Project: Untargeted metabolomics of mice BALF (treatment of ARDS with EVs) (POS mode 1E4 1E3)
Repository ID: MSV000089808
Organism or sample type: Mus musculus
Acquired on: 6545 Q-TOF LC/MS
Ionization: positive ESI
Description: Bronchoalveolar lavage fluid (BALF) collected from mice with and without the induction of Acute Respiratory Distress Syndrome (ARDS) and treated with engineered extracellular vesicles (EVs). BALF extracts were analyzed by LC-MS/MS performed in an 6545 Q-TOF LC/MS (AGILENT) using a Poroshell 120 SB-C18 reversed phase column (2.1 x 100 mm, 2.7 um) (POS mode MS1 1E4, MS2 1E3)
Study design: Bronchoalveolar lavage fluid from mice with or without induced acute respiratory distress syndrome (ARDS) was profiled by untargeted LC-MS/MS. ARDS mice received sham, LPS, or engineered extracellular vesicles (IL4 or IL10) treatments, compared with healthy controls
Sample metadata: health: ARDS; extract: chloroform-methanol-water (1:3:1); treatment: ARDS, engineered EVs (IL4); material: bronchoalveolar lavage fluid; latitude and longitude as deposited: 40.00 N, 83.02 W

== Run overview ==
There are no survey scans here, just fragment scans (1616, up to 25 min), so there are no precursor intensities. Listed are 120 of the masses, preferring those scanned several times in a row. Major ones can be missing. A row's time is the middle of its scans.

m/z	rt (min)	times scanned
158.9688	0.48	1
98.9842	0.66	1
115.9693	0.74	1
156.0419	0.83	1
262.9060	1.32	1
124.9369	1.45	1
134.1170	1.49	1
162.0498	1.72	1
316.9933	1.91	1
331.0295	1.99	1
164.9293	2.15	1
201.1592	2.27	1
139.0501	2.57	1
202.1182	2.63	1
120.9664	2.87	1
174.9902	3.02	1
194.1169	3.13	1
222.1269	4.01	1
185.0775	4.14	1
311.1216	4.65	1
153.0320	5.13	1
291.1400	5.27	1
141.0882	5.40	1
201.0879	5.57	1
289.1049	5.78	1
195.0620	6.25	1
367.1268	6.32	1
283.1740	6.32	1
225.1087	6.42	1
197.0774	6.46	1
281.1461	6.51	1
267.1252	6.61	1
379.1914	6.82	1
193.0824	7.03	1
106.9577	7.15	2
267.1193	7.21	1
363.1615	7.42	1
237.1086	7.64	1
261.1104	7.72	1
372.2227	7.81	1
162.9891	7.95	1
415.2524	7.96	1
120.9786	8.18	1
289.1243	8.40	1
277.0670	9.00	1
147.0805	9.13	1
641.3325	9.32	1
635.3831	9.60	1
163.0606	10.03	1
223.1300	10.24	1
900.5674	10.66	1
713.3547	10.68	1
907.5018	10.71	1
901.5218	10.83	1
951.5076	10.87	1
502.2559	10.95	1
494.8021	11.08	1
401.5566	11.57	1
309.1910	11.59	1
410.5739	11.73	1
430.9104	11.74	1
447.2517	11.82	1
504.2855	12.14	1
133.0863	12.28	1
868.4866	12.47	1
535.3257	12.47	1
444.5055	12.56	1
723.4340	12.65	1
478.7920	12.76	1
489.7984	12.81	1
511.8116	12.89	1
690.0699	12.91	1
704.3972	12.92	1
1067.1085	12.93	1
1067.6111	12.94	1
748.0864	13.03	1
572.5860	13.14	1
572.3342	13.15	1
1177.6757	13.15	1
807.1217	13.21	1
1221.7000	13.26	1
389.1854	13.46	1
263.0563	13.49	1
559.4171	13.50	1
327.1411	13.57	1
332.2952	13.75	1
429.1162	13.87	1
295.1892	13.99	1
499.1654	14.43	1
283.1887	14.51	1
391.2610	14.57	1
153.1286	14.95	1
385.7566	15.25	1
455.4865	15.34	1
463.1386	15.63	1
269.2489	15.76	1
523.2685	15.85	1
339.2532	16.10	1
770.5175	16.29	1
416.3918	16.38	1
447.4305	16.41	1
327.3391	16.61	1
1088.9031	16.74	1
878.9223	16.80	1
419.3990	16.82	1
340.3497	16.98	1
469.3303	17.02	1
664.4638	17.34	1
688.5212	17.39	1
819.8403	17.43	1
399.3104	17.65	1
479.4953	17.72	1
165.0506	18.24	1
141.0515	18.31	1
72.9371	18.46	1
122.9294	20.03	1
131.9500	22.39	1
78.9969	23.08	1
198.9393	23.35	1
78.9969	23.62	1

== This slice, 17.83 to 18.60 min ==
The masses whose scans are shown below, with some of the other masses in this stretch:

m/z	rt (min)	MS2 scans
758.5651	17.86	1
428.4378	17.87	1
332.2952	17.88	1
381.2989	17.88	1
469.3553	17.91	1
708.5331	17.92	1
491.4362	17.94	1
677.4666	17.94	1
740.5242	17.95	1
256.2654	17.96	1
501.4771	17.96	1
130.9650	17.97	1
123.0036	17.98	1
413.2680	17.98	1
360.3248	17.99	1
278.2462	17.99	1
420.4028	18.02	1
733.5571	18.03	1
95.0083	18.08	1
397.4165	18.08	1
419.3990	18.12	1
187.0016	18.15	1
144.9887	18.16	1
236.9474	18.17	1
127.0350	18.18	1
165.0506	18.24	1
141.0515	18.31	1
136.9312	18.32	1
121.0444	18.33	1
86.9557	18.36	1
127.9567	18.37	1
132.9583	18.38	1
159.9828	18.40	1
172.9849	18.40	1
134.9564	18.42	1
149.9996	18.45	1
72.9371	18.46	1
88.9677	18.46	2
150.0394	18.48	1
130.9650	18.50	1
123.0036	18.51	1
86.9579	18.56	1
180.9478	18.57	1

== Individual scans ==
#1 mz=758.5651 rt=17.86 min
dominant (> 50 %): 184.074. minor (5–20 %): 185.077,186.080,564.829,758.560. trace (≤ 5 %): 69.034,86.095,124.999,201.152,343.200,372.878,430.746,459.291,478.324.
PC 34:2, C42H80NO8P, [M+H]+; phosphatidylcholine by its class-specific fragments. Only the total of carbons and double bonds is known.
Annotated peaks:
m/z 69.034 C4H5O+
m/z 86.095 C5H12N+
m/z 343.200 C18H32O4P+
m/z 478.324 C24H49NO6P+
m/z 758.560 C42H81NO8P+ precursor

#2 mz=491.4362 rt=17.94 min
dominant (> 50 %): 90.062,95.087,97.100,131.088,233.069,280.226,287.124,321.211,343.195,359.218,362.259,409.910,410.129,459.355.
No formula scored well. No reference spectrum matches.

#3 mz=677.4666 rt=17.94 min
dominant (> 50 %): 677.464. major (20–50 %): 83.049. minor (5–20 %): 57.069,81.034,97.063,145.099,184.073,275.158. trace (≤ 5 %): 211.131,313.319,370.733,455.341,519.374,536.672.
No formula scored well. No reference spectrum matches.

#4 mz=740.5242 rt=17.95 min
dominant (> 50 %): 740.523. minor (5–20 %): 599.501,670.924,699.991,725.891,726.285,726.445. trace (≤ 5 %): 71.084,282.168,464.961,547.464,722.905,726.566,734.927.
Lipid: PE 36:4 (C41H74NO8P, [M+H]+). Sum composition; the individual chains are not resolved.
Annotated peaks:
m/z 71.084 C5H11+
m/z 282.168 C15H24NO4+
m/z 599.501 C39H67O4+ loss of C2H8NO4P
m/z 740.523 C41H75NO8P+ precursor

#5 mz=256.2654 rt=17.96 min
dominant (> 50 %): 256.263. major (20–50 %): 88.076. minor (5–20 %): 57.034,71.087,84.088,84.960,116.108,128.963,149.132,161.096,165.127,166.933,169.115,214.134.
No formula scored well. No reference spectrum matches.

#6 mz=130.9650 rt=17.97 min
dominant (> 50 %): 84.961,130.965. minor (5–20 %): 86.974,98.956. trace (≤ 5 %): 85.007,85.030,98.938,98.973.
Reads as inorganic or metal-containing ion. This scan alone may not settle the call. Estimated probability 0.62.

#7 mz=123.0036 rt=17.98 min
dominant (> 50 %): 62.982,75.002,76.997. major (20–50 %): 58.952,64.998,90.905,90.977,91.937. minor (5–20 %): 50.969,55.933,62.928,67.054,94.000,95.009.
Reads as inorganic or metal-containing ion. This scan alone may not settle the call. Estimated probability 0.75.

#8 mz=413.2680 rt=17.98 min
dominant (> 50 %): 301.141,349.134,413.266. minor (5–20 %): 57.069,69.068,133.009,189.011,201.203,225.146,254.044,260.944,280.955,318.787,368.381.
Ion formula probably C24H38NaO4+. This scan alone may not settle the call.

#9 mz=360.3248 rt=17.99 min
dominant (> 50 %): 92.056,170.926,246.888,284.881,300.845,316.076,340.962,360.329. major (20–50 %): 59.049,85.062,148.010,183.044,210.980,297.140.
No formula scored well. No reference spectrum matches.

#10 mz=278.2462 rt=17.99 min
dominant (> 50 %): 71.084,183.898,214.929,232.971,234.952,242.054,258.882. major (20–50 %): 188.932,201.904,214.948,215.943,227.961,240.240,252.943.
Ion formula probably C16H33NNaO+. This ion alone may not settle the call. Some main peaks are unassigned, so the spectrum may be mixed.

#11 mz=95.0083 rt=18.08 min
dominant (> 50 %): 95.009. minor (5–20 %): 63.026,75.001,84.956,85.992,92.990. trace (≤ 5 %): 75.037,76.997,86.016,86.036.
Mass differences fit H2O to 76.997, HF to 75.001. No formula scored well. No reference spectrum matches.

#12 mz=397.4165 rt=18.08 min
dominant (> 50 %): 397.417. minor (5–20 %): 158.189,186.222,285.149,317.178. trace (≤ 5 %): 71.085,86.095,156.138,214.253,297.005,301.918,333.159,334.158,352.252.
Ion C25H53N2O+, likely [M+H]+ of C25H52N2O; structure open. Estimated probability 0.90. Class: Organic carbonic acids and derivatives. This scan alone may not settle the call.
Annotated peaks:
m/z 71.085 C5H11+
m/z 156.138 C9H18NO+
m/z 158.189 C10H24N+
m/z 186.222 C12H28N+
m/z 214.253 C14H32N+ loss of C11H21NO
m/z 397.417 C25H53N2O+ precursor

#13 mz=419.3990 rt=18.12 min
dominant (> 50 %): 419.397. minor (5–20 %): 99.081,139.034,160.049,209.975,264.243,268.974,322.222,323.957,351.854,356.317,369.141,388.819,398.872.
No formula scored well. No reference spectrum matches.

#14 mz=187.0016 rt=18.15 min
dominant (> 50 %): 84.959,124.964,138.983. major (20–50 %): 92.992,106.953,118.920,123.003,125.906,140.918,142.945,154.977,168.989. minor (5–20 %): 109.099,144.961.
Reads as inorganic or metal-containing ion. This scan alone may not settle the call. Estimated probability 0.76.

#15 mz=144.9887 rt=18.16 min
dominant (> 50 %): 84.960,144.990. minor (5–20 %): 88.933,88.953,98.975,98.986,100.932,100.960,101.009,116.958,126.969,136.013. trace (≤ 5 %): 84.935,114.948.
Reads as inorganic or metal-containing ion. Estimated probability 0.80.

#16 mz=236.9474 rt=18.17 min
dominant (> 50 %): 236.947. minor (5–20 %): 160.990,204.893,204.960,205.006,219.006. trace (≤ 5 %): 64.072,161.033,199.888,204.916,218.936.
Ion formula probably C6H3Cl2N2O4+. This scan alone may not settle the call.

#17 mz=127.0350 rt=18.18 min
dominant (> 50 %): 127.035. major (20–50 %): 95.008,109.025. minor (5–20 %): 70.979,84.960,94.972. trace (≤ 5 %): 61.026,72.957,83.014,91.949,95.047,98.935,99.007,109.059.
Mass differences fit H2O to 109.025, CH4O to 95.008. No formula scored well. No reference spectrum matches.

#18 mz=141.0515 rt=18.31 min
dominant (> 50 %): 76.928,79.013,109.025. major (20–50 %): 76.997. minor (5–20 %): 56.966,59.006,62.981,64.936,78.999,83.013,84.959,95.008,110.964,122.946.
Mass differences fit CH4O to 109.025. No formula scored well. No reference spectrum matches.

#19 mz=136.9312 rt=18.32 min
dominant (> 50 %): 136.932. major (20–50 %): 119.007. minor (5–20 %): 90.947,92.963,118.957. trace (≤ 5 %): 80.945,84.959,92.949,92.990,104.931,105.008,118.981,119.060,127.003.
Reads as inorganic or metal-containing ion. Estimated probability 0.80.

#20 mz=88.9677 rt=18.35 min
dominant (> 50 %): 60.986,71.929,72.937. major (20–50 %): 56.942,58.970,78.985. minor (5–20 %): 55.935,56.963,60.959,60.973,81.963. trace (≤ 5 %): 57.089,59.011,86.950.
Reads as inorganic or metal-containing ion. Estimated probability 0.80.

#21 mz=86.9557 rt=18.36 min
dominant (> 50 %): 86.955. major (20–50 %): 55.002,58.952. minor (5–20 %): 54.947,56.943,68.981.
Reads as inorganic or metal-containing ion. This scan alone may not settle the call. Estimated probability 0.74.

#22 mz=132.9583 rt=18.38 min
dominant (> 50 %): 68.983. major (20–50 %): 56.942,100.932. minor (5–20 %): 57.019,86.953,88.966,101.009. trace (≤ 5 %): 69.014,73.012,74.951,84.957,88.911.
Reads as inorganic or metal-containing ion. Estimated probability 0.80.

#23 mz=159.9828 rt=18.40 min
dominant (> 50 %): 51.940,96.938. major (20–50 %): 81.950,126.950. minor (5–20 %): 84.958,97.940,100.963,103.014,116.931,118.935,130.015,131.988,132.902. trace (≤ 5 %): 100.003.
Reads as inorganic or metal-containing ion. Estimated probability 0.80.

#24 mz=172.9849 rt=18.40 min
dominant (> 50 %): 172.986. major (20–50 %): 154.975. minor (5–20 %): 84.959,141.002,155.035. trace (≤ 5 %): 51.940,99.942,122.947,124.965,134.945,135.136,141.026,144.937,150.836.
Ion formula probably C3H10O2PS2+. This scan alone may not settle the call. Estimated probability 0.75.

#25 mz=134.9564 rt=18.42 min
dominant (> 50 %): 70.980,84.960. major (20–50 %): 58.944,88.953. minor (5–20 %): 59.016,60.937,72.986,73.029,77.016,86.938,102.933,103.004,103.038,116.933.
Reads as inorganic or metal-containing ion. Estimated probability 0.80.

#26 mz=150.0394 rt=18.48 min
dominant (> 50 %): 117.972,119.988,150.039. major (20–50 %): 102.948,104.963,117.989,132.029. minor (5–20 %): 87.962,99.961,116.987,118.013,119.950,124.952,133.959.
Mass differences fit H2O to 132.029, CH4O to 118.013. No formula scored well. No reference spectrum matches.

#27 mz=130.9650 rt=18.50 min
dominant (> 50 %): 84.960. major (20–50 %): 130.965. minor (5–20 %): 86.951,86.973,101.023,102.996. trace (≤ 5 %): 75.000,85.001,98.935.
Mass differences fit CH2O2 to 84.960. No formula scored well. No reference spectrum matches.

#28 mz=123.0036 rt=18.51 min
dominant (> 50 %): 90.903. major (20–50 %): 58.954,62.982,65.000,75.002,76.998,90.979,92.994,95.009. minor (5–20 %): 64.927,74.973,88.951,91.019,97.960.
Mass differences fit CO to 95.009, CH4O to 90.979, CH2O2 to 76.998, C2H4O2 to 62.982. No formula scored well. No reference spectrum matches.

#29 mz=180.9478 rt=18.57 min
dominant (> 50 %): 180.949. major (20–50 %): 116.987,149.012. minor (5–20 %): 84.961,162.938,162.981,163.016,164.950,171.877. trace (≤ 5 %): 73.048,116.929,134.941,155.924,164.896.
Reads as inorganic or metal-containing ion. This scan alone may not settle the call. Estimated probability 0.73.

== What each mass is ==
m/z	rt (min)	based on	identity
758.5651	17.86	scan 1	PC 34:2, C42H80NO8P [M+H]+
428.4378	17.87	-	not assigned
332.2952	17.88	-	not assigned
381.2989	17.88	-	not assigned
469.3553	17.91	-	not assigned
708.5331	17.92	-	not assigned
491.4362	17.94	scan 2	not assigned
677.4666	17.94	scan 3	not assigned
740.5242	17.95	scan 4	PE 36:4, C41H74NO8P [M+H]+
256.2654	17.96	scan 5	not assigned
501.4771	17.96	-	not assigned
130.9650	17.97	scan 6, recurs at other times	probably an inorganic or metal-containing ion (perhaps background, or a peak's tail)
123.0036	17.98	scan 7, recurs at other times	probably an inorganic or metal-containing ion (perhaps background, or a peak's tail)
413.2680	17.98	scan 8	tentatively C24H38NaO4+
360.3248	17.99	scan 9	not assigned
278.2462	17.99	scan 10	tentatively C16H33NNaO+ (the spectrum may be mixed)
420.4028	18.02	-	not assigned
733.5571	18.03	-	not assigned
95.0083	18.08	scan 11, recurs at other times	not assigned (perhaps background, or a peak's tail)
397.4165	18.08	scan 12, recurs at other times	probably C25H52N2O [M+H]+ (perhaps background, or a peak's tail)
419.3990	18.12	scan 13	not assigned
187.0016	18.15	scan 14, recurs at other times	probably an inorganic or metal-containing ion (perhaps background, or a peak's tail)
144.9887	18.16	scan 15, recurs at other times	probably an inorganic or metal-containing ion (perhaps background, or a peak's tail)
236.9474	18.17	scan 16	tentatively C6H3Cl2N2O4+
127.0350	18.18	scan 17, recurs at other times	not assigned (perhaps background, or a peak's tail)
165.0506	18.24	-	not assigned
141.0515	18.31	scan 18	not assigned
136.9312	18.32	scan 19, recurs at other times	probably an inorganic or metal-containing ion (perhaps background, or a peak's tail)
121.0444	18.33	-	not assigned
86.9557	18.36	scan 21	probably an inorganic or metal-containing ion
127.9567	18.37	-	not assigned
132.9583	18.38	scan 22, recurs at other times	probably an inorganic or metal-containing ion (perhaps background, or a peak's tail)
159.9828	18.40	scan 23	probably an inorganic or metal-containing ion
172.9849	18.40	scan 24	tentatively C3H10O2PS2+
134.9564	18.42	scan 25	probably an inorganic or metal-containing ion
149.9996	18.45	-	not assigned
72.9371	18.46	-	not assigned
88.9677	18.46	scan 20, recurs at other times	probably an inorganic or metal-containing ion (perhaps background, or a peak's tail)
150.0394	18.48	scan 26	not assigned
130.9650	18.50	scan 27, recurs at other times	not assigned (perhaps background, or a peak's tail)
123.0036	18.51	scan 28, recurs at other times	not assigned (perhaps background, or a peak's tail)
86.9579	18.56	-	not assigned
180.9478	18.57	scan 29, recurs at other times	probably an inorganic or metal-containing ion (perhaps background, or a peak's tail)